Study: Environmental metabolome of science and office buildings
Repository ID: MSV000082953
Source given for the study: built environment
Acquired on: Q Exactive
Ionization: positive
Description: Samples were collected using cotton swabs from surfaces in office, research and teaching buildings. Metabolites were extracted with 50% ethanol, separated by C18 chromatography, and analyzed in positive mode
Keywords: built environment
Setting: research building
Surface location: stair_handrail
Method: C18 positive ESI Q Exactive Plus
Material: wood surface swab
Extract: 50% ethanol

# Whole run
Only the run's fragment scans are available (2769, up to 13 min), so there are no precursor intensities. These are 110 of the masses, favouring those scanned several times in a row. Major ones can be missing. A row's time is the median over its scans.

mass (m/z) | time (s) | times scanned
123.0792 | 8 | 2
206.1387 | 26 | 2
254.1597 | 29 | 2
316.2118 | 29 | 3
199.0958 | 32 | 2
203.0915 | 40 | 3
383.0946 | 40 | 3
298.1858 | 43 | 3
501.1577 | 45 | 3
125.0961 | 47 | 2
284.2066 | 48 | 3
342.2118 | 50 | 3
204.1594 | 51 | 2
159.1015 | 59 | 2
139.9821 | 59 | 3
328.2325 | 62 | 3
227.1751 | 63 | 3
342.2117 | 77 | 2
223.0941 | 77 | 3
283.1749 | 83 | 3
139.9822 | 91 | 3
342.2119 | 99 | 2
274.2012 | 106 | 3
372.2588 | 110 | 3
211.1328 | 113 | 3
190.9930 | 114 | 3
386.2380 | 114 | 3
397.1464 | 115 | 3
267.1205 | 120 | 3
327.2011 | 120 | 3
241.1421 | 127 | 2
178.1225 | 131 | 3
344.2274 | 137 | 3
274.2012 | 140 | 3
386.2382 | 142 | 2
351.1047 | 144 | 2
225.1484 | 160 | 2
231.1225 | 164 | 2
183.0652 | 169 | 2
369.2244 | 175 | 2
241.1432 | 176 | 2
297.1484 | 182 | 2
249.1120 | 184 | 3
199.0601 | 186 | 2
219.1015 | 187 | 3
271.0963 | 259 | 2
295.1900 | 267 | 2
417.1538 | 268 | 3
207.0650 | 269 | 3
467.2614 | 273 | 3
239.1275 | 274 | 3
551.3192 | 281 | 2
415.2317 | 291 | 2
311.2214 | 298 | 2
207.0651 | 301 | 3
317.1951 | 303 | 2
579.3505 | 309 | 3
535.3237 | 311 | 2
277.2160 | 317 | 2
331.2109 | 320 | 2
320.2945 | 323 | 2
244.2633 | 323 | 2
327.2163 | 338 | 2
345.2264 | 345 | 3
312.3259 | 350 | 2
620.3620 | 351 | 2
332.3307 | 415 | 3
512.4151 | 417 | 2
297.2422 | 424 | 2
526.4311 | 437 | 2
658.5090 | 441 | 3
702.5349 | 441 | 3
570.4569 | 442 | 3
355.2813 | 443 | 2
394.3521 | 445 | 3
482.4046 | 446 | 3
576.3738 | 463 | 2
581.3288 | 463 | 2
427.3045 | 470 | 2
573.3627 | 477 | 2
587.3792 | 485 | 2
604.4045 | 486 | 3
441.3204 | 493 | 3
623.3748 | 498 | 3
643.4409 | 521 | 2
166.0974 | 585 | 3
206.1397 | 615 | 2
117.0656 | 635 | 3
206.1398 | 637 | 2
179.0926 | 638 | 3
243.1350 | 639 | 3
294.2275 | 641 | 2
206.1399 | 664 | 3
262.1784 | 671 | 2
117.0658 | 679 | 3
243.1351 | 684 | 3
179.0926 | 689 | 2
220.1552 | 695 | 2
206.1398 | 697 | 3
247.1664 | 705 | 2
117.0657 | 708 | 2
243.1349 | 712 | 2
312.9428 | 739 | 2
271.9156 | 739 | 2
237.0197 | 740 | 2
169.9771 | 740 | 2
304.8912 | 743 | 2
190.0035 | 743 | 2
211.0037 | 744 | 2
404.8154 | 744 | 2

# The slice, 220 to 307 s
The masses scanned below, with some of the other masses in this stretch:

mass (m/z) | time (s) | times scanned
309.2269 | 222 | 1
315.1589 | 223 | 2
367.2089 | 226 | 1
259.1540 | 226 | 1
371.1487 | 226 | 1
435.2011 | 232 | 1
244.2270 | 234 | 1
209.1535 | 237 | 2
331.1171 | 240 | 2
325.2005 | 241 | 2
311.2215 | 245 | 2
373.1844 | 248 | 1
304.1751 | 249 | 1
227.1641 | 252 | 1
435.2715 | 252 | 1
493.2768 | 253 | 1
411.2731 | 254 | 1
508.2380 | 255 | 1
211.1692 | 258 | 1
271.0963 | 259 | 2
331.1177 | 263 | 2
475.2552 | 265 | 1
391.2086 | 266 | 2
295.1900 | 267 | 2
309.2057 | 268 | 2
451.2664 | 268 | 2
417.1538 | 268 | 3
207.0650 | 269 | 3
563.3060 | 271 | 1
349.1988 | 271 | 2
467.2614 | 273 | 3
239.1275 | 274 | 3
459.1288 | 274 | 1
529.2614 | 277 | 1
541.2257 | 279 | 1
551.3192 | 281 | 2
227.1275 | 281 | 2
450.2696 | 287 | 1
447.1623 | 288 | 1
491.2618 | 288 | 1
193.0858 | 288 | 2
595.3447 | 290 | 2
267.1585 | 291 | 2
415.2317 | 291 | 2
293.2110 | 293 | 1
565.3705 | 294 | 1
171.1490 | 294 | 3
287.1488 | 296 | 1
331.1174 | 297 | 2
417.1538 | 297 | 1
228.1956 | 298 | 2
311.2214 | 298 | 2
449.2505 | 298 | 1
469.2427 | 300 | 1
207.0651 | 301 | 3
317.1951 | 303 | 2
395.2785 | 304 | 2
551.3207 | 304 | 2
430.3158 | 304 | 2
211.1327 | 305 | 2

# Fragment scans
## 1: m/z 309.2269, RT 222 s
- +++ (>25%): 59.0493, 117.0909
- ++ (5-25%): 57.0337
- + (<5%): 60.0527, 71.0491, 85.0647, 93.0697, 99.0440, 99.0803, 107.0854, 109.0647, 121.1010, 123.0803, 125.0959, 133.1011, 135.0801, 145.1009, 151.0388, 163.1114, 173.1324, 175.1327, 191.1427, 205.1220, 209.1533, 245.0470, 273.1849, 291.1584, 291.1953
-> C15H33O6+; most likely C15H32O6 as [M+H]+. No structure assigned. Likely class: Organooxygen compounds.
Fragment ions:
- 175.1327 C9H19O3+
- 117.0909 C6H13O2+
- 99.0440 C5H7O2+
- 59.0493 C3H7O+
- 57.0337 C3H5O+
Chance of each structure for C15H32O6 [M+H]+:
- PPG (5), CC(O)COC(C)COC(C)COC(C)COC(C)CO, p=12%
- something else, p=88%

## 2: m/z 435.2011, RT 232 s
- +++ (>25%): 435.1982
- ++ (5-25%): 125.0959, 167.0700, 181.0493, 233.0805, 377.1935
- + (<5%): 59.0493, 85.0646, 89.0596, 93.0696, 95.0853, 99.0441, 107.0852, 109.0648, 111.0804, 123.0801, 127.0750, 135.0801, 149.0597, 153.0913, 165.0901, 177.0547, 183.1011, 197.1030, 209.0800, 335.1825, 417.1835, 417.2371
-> Fragments with one fitting formula: 153.0913 C9H13O2+, 135.0801 C9H11O+, 127.0750 C7H11O2+, 125.0959 C8H13O+, 123.0801 C8H11O+, 111.0804 C7H11O+, 109.0648 C7H9O+, 107.0852 C8H11+, 99.0441 C5H7O2+, 95.0853 C7H11+, 93.0696 C7H9+, 89.0596 C4H9O2+, 85.0646 C5H9O+, 59.0493 C3H7O+. Formula: undetermined. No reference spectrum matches.

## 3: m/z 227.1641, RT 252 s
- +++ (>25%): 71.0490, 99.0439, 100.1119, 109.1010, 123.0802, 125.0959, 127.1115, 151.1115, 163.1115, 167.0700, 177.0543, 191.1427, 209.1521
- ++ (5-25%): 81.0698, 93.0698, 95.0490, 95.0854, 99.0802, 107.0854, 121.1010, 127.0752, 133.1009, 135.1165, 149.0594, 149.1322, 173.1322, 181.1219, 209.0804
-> C13H23O3+; most likely C13H22O3 as [M+H]+. No structure assigned.
Fragment ions:
- 191.1427 C13H19O+ loss of 2 H2O
- 181.1219 C11H17O2+ loss of C2H6O
- 173.1322 C13H17+ loss of 3 H2O
- 163.1115 C11H15O+
- 151.1115 C10H15O+ loss of C3H8O2
- 149.1322 C11H17+ loss of C2H6O3
- 135.1165 C10H15+ loss of C3H8O3
- 133.1009 C10H13+
- 127.1115 C8H15O+
- 127.0752 C7H11O2+
- 125.0959 C8H13O+
- 123.0802 C8H11O+
- 121.1010 C9H13+
- 109.1010 C8H13+
- 107.0854 C8H11+
- 99.0802 C6H11O+
- 99.0439 C5H7O2+
- 95.0854 C7H11+
- 95.0490 C6H7O+
- 93.0698 C7H9+
- 81.0698 C6H9+
- 71.0490 C4H7O+

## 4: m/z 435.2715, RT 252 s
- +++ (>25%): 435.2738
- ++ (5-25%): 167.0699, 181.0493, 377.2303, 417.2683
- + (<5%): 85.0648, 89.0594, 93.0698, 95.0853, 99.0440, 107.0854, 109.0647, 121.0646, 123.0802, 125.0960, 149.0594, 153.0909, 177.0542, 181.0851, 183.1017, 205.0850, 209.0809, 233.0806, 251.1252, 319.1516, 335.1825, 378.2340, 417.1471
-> Fragments with one fitting formula: 153.0909 C9H13O2+, 125.0960 C8H13O+, 123.0802 C8H11O+, 121.0646 C8H9O+, 109.0647 C7H9O+, 107.0854 C8H11+, 99.0440 C5H7O2+, 95.0853 C7H11+, 93.0698 C7H9+, 89.0594 C4H9O2+, 85.0648 C5H9O+. Formula: undetermined. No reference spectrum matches.

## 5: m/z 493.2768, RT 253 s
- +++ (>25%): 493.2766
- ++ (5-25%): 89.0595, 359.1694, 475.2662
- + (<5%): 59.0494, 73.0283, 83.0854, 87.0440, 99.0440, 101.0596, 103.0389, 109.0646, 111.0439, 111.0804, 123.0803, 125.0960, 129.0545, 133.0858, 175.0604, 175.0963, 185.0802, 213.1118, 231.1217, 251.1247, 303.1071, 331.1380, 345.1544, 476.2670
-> Tentative composition C25H42NaO8+.
Fragment ions:
- 493.2766 precursor
- 475.2662 C25H40NaO7+ loss of H2O
- 359.1694 C17H27O8+
- 345.1544 C16H25O8+
- 331.1380 C15H23O8+
- 303.1071 C13H19O8+
- 251.1247 C12H20NaO4+
- 231.1217 C11H19O5+
- 213.1118 C11H17O4+
- 185.0802 C9H13O4+
- 175.0963 C8H15O4+
- 175.0604 C7H11O5+
- 133.0858 C6H13O3+
- 129.0545 C6H9O3+
- 125.0960 C8H13O+
- 123.0803 C8H11O+
- 111.0804 C7H11O+
- 111.0439 C6H7O2+
- 109.0646 C7H9O+
- 103.0389 C4H7O3+
- 101.0596 C5H9O2+
- 99.0440 C5H7O2+
- 89.0595 C4H9O2+
- 87.0440 C4H7O2+
- 83.0854 C6H11+
- 73.0283 C3H5O2+
- 59.0494 C3H7O+

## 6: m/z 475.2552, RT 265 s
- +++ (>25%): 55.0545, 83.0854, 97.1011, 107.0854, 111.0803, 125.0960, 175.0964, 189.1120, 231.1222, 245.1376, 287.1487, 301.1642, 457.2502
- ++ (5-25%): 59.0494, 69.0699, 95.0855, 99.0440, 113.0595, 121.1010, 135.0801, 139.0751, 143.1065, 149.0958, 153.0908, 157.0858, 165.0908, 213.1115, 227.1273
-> Fragments with one fitting formula: 157.0858 C8H13O3+, 149.0958 C10H13O+, 143.1065 C8H15O2+, 135.0801 C9H11O+, 125.0960 C8H13O+, 121.1010 C9H13+, 113.0595 C6H9O2+, 111.0803 C7H11O+, 107.0854 C8H11+, 99.0440 C5H7O2+, 97.1011 C7H13+, 95.0855 C7H11+, 83.0854 C6H11+, 69.0699 C5H9+, 59.0494 C3H7O+, 55.0545 C4H7+. Ranked ion formulas (unconfirmed): C24H35N4O6+ 0.11. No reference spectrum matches.

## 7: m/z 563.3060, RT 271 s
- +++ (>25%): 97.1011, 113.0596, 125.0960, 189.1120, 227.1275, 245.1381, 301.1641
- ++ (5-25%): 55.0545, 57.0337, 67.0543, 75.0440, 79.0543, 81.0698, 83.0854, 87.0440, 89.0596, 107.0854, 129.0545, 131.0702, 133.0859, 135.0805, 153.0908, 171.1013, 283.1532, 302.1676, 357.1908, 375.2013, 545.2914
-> C27H47O12+; most likely C27H46O12 as [M+H]+. No structure assigned.
Fragment ions:
- 375.2013 C18H31O8+
- 357.1908 C18H29O7+
- 301.1641 C15H25O6+
- 283.1532 C15H23O5+
- 245.1381 C12H21O5+
- 227.1275 C12H19O4+
- 189.1120 C9H17O4+
- 171.1013 C9H15O3+
- 153.0908 C9H13O2+
- 135.0805 C9H11O+
- 133.0859 C6H13O3+
- 131.0702 C6H11O3+
- 129.0545 C6H9O3+
- 125.0960 C8H13O+
- 113.0596 C6H9O2+
- 107.0854 C8H11+
- 97.1011 C7H13+
- 89.0596 C4H9O2+
- 87.0440 C4H7O2+
- 83.0854 C6H11+
- 81.0698 C6H9+
- 79.0543 C6H7+
- 75.0440 C3H7O2+
- 67.0543 C5H7+
- 57.0337 C3H5O+
- 55.0545 C4H7+

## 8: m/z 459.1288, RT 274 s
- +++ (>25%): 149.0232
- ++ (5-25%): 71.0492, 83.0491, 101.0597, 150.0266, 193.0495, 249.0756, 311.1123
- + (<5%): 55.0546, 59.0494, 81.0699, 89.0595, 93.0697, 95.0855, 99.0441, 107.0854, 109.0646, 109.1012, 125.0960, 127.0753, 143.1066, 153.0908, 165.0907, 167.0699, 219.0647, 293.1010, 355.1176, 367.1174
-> Tentative composition C23H23O10+.
Fragment ions:
- 311.1123 C15H19O7+
- 249.0756 C13H13O5+
- 193.0495 C10H9O4+
- 149.0232 C8H5O3+
- 125.0960 C8H13O+
- 101.0597 C5H9O2+
- 83.0491 C5H7O+
- 71.0492 C4H7O+

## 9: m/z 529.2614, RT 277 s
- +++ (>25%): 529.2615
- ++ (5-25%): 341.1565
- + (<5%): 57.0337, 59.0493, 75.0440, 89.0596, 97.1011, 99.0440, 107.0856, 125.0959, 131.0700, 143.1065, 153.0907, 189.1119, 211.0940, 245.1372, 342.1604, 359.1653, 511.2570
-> C24H42NaO11+; most likely C24H42O11 as [M+Na]+. No structure assigned. Another ion of the same compound would help confirm this.
Fragment ions:
- 529.2615 precursor
- 341.1565 C15H26NaO7+
- 211.0940 C9H16NaO4+
- 189.1119 C9H17O4+
- 153.0907 C9H13O2+
- 143.1065 C8H15O2+
- 131.0700 C6H11O3+
- 125.0959 C8H13O+
- 107.0856 C8H11+
- 99.0440 C5H7O2+
- 97.1011 C7H13+
- 89.0596 C4H9O2+
- 75.0440 C3H7O2+
- 59.0493 C3H7O+
- 57.0337 C3H5O+

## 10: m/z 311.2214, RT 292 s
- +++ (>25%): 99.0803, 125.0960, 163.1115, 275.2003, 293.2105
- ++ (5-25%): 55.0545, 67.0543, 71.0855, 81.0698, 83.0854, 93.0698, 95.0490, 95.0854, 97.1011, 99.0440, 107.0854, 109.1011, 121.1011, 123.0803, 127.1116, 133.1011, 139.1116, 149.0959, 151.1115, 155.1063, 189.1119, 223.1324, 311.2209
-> The ion is C18H31O4+.
Fragment ions:
- 311.2209 precursor
- 293.2105 C18H29O3+ loss of H2O
- 275.2003 C18H27O2+ loss of 2 H2O
- 223.1324 C13H19O3+ loss of C5H12O
- 189.1119 C9H17O4+
- 163.1115 C11H15O+
- 155.1063 C9H15O2+
- 151.1115 C10H15O+
- 149.0959 C10H13O+
- 139.1116 C9H15O+
- 133.1011 C10H13+
- 127.1116 C8H15O+
- 125.0960 C8H13O+
- 123.0803 C8H11O+
- 121.1011 C9H13+
- 109.1011 C8H13+
- 107.0854 C8H11+
- 99.0803 C6H11O+
- 99.0440 C5H7O2+
- 97.1011 C7H13+
- 95.0854 C7H11+
- 95.0490 C6H7O+
- 93.0698 C7H9+
- 83.0854 C6H11+
- 81.0698 C6H9+
- 71.0855 C5H11+
- 67.0543 C5H7+
- 55.0545 C4H7+

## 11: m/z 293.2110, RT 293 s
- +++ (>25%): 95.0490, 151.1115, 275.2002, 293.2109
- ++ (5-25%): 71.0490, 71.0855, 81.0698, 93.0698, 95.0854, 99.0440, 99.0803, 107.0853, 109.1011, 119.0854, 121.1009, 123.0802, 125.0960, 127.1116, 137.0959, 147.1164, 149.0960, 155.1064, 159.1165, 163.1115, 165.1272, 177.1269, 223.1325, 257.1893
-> The ion is C18H29O3+.
Fragment ions:
- 293.2109 precursor
- 275.2002 C18H27O2+ loss of H2O
- 257.1893 C18H25O+ loss of 2 H2O
- 223.1325 C13H19O3+ loss of C5H10
- 177.1269 C12H17O+
- 165.1272 C11H17O+
- 163.1115 C11H15O+
- 159.1165 C12H15+
- 155.1064 C9H15O2+
- 151.1115 C10H15O+
- 149.0960 C10H13O+
- 147.1164 C11H15+
- 137.0959 C9H13O+
- 127.1116 C8H15O+
- 125.0960 C8H13O+
- 123.0802 C8H11O+
- 121.1009 C9H13+
- 119.0854 C9H11+
- 109.1011 C8H13+
- 107.0853 C8H11+
- 99.0803 C6H11O+
- 99.0440 C5H7O2+
- 95.0854 C7H11+
- 95.0490 C6H7O+
- 93.0698 C7H9+
- 81.0698 C6H9+
- 71.0855 C5H11+
- 71.0490 C4H7O+

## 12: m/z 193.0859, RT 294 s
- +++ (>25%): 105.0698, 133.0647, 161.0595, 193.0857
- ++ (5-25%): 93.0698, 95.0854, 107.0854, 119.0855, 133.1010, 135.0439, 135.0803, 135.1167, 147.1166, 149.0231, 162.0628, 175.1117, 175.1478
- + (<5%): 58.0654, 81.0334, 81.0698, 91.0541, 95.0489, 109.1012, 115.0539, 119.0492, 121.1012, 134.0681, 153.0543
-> The ion is C11H13O3+.
Fragment ions:
- 193.0857 precursor
- 161.0595 C10H9O2+ loss of CH4O
- 149.0231 C8H5O3+ loss of C3H8
- 135.0803 C9H11O+ loss of C2H2O2
- 135.0439 C8H7O2+ loss of C3H6O
- 133.0647 C9H9O+ loss of C2H4O2
- 119.0855 C9H11+ loss of C2H2O3
- 107.0854 C8H11+ loss of C3H2O3
- 105.0698 C8H9+ loss of C3H4O3
- 95.0854 C7H11+ loss of C4H2O3
- 93.0698 C7H9+
- 91.0541 C7H7+
- 81.0698 C6H9+

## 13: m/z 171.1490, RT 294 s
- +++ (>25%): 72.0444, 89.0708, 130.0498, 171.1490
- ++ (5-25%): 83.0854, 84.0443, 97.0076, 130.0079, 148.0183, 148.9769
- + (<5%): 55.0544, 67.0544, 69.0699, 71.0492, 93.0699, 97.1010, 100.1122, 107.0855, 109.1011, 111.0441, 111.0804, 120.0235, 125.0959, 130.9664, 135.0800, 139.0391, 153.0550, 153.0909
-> C9H19N2O+; most likely C9H18N2O as [M+H]+. No structure assigned.
Fragment ions:
- 171.1490 precursor
- 125.0959 C8H13O+ loss of CH6N2
- 111.0804 C7H11O+ loss of C2H8N2
- 107.0855 C8H11+
- 93.0699 C7H9+
- 89.0708 C3H9N2O+ loss of C6H10
- 84.0443 C4H6NO+ loss of C5H13N
- 83.0854 C6H11+ loss of C3H8N2O
- 72.0444 C3H6NO+ loss of C6H13N
- 71.0492 C4H7O+
- 69.0699 C5H9+
- 55.0544 C4H7+
Chance of each structure for C9H18N2O [M+H]+:
- 3-Cyclohexyl-1,1-dimethylurea, CN(C)C(=O)NC1CCCCC1, p=14%
- something else, p=86%

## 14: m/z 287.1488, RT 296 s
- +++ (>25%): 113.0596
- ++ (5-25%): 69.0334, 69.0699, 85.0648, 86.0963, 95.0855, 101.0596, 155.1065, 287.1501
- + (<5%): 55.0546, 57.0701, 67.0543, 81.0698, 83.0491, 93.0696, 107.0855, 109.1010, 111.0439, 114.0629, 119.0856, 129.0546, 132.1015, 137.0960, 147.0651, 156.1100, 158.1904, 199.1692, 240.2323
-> C14H23O6+; most likely C14H22O6 as [M+H]+. No structure assigned.
Fragment ions:
- 287.1501 precursor
- 155.1065 C9H15O2+
- 113.0596 C6H9O2+
- 111.0439 C6H7O2+
- 101.0596 C5H9O2+
- 95.0855 C7H11+
- 85.0648 C5H9O+
- 69.0699 C5H9+
- 69.0334 C4H5O+
- 57.0701 C4H9+
Chance of each structure for C14H22O6 [M+H]+:
- C=C(C)C(=O)OCCOCCOCCOC(=O)C(=C)C, p=53%
- something else, p=47%

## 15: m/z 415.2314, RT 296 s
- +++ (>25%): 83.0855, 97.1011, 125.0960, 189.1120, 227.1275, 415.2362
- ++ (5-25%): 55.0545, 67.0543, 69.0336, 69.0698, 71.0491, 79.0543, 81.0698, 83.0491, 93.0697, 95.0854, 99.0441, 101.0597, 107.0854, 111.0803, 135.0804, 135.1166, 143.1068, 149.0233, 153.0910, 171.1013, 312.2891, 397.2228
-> Ranked ion formulas (unconfirmed): C21H35O8+ 0.67. If C21H35O8+: assigned product ions: 397.2228 C21H33O7+, 227.1275 C12H19O4+, 189.1120 C9H17O4+, 171.1013 C9H15O3+, 153.0910 C9H13O2+, 149.0233 C8H5O3+, 143.1068 C8H15O2+, 135.1166 C10H15+, 135.0804 C9H11O+, 125.0960 C8H13O+, 111.0803 C7H11O+, 107.0854 C8H11+, 101.0597 C5H9O2+, 99.0441 C5H7O2+, 97.1011 C7H13+, 95.0854 C7H11+, 93.0697 C7H9+, 83.0855 C6H11+, 83.0491 C5H7O+, 81.0698 C6H9+, 79.0543 C6H7+, 71.0491 C4H7O+, 69.0698 C5H9+, 69.0336 C4H5O+, 67.0543 C5H7+, 55.0545 C4H7+. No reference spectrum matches. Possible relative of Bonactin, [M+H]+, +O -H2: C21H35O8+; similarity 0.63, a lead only.

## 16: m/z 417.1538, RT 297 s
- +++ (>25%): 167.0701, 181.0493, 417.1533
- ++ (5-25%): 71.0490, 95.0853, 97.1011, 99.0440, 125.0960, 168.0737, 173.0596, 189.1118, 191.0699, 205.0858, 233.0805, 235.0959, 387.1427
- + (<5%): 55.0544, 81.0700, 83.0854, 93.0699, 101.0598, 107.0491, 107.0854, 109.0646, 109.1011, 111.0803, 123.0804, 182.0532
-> The ion is C22H25O8+.
Fragment ions:
- 417.1533 precursor
- 387.1427 C21H23O7+ loss of CH2O
- 235.0959 C13H15O4+
- 233.0805 C13H13O4+
- 205.0858 C12H13O3+
- 191.0699 C11H11O3+
- 189.1118 C9H17O4+
- 181.0493 C9H9O4+
- 173.0596 C11H9O2+
- 167.0701 C9H11O3+
- 125.0960 C8H13O+
- 123.0804 C8H11O+
- 111.0803 C7H11O+
- 107.0854 C8H11+
- 101.0598 C5H9O2+
- 99.0440 C5H7O2+
- 97.1011 C7H13+
- 95.0853 C7H11+
- 93.0699 C7H9+
- 83.0854 C6H11+
- 81.0700 C6H9+
- 71.0490 C4H7O+

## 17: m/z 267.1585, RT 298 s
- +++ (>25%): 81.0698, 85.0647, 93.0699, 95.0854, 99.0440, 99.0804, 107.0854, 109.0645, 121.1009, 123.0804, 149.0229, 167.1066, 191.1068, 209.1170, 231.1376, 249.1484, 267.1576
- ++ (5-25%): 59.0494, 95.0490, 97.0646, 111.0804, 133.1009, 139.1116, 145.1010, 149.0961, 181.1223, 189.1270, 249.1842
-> The ion is C15H23O4+.
Fragment ions:
- 267.1576 precursor
- 249.1484 C15H21O3+ loss of H2O
- 231.1376 C15H19O2+ loss of 2 H2O
- 209.1170 C12H17O3+ loss of C3H6O
- 191.1068 C12H15O2+ loss of C3H8O2
- 189.1270 C13H17O+ loss of C2H6O3
- 181.1223 C11H17O2+ loss of C4H6O2
- 167.1066 C10H15O2+
- 149.0961 C10H13O+
- 145.1010 C11H13+
- 139.1116 C9H15O+
- 133.1009 C10H13+
- 123.0804 C8H11O+
- 121.1009 C9H13+
- 111.0804 C7H11O+
- 109.0645 C7H9O+
- 107.0854 C8H11+
- 99.0804 C6H11O+
- 99.0440 C5H7O2+
- 97.0646 C6H9O+
- 95.0854 C7H11+
- 95.0490 C6H7O+
- 93.0699 C7H9+
- 85.0647 C5H9O+
- 81.0698 C6H9+
- 59.0494 C3H7O+

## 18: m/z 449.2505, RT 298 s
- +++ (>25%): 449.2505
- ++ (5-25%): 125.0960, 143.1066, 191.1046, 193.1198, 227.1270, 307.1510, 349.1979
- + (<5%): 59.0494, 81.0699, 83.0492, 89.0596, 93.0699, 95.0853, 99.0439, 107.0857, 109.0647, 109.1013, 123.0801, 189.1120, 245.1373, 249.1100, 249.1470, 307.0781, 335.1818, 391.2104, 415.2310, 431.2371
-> C23H38NaO7+; most likely C23H38O7 as [M+Na]+. No structure assigned.
Fragment ions:
- 449.2505 precursor
- 349.1979 C18H30NaO5+
- 335.1818 C17H28NaO5+
- 307.1510 C15H24NaO5+
- 307.0781 C13H16NaO7+
- 249.1100 C12H18NaO4+
- 245.1373 C12H21O5+
- 227.1270 C12H19O4+
- 193.1198 C10H18NaO2+
- 191.1046 C10H16NaO2+
- 189.1120 C9H17O4+
- 143.1066 C8H15O2+
- 125.0960 C8H13O+
- 123.0801 C8H11O+
- 109.1013 C8H13+
- 109.0647 C7H9O+
- 107.0857 C8H11+
- 99.0439 C5H7O2+
- 95.0853 C7H11+
- 93.0699 C7H9+
- 89.0596 C4H9O2+
- 83.0492 C5H7O+
- 81.0699 C6H9+
- 59.0494 C3H7O+

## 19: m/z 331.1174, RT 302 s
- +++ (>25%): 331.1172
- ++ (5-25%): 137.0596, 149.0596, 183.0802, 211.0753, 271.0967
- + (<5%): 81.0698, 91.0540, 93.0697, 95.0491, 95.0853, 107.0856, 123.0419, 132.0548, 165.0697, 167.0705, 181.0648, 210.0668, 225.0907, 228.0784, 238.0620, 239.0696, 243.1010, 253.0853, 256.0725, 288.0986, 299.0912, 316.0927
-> C18H19O6+; most likely C18H18O6 as [M+H]+. No structure assigned.
Fragment ions:
- 331.1172 precursor
- 299.0912 C17H15O5+ loss of CH4O
- 288.0986 C16H16O5+•
- 271.0967 C16H15O4+ loss of C2H4O2
- 256.0725 C15H12O4+•
- 253.0853 C16H13O3+ loss of C2H6O3
- 243.1010 C15H15O3+ loss of C3H4O3
- 239.0696 C15H11O3+ loss of C3H8O3
- 238.0620 C15H10O3+•
- 228.0784 C14H12O3+•
- 225.0907 C15H13O2+
- 211.0753 C14H11O2+
- 210.0668 C14H10O2+•
- 183.0802 C13H11O+
- 181.0648 C13H9O+
- 167.0705 C9H11O3+
- 165.0697 C13H9+
- 149.0596 C9H9O2+
- 137.0596 C8H9O2+
- 107.0856 C8H11+
- 95.0853 C7H11+
- 95.0491 C6H7O+
- 93.0697 C7H9+
- 91.0540 C7H7+
- 81.0698 C6H9+
Chance of each structure for C18H18O6 [M+H]+:
- COc1cc(C(C=O)=Cc2cc(OC)c(O)c(OC)c2)ccc1O (in silico), p=8%
- Dehydrodiveratraldehyde, COc1cc(C=O)cc(-c2cc(C=O)cc(OC)c2OC)c1OC, p=3%
- something else, p=89%

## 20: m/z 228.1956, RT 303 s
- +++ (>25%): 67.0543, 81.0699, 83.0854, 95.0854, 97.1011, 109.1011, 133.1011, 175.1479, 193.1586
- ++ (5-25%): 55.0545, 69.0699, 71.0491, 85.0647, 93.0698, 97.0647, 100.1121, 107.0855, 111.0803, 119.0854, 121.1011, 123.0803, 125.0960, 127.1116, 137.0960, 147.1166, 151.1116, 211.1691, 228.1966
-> The ion is C13H26NO2+. Likely class: Fatty Acyls.
Fragment ions:
- 228.1966 precursor
- 211.1691 C13H23O2+ loss of NH3
- 193.1586 C13H21O+ loss of H2O + NH3
- 175.1479 C13H19+ loss of 2 H2O + NH3
- 151.1116 C10H15O+
- 147.1166 C11H15+
- 133.1011 C10H13+
- 127.1116 C8H15O+
- 125.0960 C8H13O+
- 123.0803 C8H11O+
- 121.1011 C9H13+
- 119.0854 C9H11+
- 111.0803 C7H11O+
- 109.1011 C8H13+
- 107.0855 C8H11+
- 100.1121 C6H14N+
- 97.1011 C7H13+
- 97.0647 C6H9O+
- 95.0854 C7H11+
- 93.0698 C7H9+
- 85.0647 C5H9O+
- 83.0854 C6H11+
- 81.0699 C6H9+
- 71.0491 C4H7O+
- 69.0699 C5H9+
- 67.0543 C5H7+
- 55.0545 C4H7+

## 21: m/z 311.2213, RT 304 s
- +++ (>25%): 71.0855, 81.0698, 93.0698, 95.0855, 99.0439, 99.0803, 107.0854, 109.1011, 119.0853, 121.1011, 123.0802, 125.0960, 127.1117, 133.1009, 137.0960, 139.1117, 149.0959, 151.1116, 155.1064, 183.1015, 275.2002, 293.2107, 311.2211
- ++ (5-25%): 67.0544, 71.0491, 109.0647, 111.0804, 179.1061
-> The ion is C18H31O4+.
Fragment ions:
- 311.2211 precursor
- 293.2107 C18H29O3+ loss of H2O
- 275.2002 C18H27O2+ loss of 2 H2O
- 183.1015 C10H15O3+
- 179.1061 C11H15O2+
- 155.1064 C9H15O2+
- 151.1116 C10H15O+
- 149.0959 C10H13O+
- 139.1117 C9H15O+
- 137.0960 C9H13O+
- 133.1009 C10H13+
- 127.1117 C8H15O+
- 125.0960 C8H13O+
- 123.0802 C8H11O+
- 121.1011 C9H13+
- 119.0853 C9H11+
- 111.0804 C7H11O+
- 109.1011 C8H13+
- 109.0647 C7H9O+
- 107.0854 C8H11+
- 99.0803 C6H11O+
- 99.0439 C5H7O2+
- 95.0855 C7H11+
- 93.0698 C7H9+
- 81.0698 C6H9+
- 71.0855 C5H11+
- 71.0491 C4H7O+
- 67.0544 C5H7+

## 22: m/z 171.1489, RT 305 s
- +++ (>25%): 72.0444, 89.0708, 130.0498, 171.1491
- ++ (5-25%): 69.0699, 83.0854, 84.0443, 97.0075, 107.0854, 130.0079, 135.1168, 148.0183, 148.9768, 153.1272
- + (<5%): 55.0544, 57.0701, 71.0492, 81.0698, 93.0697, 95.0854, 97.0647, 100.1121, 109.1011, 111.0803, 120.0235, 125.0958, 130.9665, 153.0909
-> C9H19N2O+; most likely C9H18N2O as [M+H]+. No structure assigned.
Fragment ions:
- 171.1491 precursor
- 125.0958 C8H13O+ loss of CH6N2
- 111.0803 C7H11O+ loss of C2H8N2
- 109.1011 C8H13+ loss of CH6N2O
- 107.0854 C8H11+
- 97.0647 C6H9O+ loss of C3H10N2
- 95.0854 C7H11+ loss of C2H8N2O
- 93.0697 C7H9+
- 89.0708 C3H9N2O+ loss of C6H10
- 84.0443 C4H6NO+ loss of C5H13N
- 83.0854 C6H11+ loss of C3H8N2O
- 81.0698 C6H9+ loss of C3H10N2O
- 72.0444 C3H6NO+ loss of C6H13N
- 69.0699 C5H9+
- 57.0701 C4H9+
- 55.0544 C4H7+
Chance of each structure for C9H18N2O [M+H]+:
- 3-Cyclohexyl-1,1-dimethylurea, CN(C)C(=O)NC1CCCCC1, p=14%
- something else, p=86%

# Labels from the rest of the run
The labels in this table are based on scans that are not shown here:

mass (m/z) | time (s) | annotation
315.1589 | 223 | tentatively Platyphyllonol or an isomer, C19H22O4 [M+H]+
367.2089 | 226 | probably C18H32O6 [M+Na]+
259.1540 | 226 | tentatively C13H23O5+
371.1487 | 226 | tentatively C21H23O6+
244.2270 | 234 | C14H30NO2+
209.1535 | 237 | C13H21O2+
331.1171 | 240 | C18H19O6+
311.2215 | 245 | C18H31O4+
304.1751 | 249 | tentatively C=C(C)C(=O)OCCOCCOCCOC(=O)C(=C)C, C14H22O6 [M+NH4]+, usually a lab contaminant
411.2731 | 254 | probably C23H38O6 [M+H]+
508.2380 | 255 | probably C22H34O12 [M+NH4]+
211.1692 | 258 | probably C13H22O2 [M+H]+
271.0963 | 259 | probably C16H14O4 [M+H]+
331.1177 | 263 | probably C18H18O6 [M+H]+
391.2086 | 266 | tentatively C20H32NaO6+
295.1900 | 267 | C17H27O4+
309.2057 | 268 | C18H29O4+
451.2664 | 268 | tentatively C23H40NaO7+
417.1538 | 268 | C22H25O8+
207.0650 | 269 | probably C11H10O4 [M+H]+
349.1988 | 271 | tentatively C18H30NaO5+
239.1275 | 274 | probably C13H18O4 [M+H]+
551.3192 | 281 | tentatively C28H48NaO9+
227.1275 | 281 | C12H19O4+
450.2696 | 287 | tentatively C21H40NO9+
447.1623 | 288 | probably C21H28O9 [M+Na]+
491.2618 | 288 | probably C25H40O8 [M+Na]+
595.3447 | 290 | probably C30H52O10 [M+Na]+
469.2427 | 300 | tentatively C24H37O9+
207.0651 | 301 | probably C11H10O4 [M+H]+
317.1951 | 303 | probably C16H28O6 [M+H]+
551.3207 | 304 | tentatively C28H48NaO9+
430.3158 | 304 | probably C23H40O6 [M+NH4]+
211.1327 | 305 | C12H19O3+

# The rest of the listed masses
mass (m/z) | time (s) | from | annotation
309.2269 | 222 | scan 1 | probably C15H32O6 [M+H]+
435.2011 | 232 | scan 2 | unassigned
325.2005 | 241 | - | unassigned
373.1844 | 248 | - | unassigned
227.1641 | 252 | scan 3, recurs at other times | probably C13H22O3 [M+H]+ (perhaps background, or a peak's tail)
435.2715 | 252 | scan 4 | unassigned
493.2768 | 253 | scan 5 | tentatively C25H42NaO8+
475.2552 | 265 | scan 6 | unassigned
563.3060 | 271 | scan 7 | probably C27H46O12 [M+H]+
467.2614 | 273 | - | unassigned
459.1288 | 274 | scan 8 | tentatively C23H23O10+
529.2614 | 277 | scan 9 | probably C24H42O11 [M+Na]+
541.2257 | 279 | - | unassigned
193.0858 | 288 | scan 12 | C11H13O3+
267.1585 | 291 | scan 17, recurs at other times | C15H23O4+ (perhaps background, or a peak's tail)
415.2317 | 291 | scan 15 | unassigned
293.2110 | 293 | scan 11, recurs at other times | C18H29O3+ (perhaps background, or a peak's tail)
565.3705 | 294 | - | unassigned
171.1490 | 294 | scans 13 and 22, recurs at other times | probably C9H18N2O [M+H]+ (perhaps background, or a peak's tail)
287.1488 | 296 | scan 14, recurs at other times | probably C14H22O6 [M+H]+ (perhaps background, or a peak's tail)
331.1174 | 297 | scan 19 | probably C18H18O6 [M+H]+
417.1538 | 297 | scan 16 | C22H25O8+
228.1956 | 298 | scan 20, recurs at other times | C13H26NO2+ (perhaps background, or a peak's tail)
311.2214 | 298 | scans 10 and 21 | C18H31O4+
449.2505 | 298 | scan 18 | probably C23H38O7 [M+Na]+
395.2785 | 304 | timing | probably [M+H-H2O]+ of the molecule that gives 430.3158 (C23H40O6)

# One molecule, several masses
- At 304 s, 2 masses probably come from one molecule, C23H40O6: 430.3158 [M+NH4]+ and 395.2785 [M+H-H2O]+.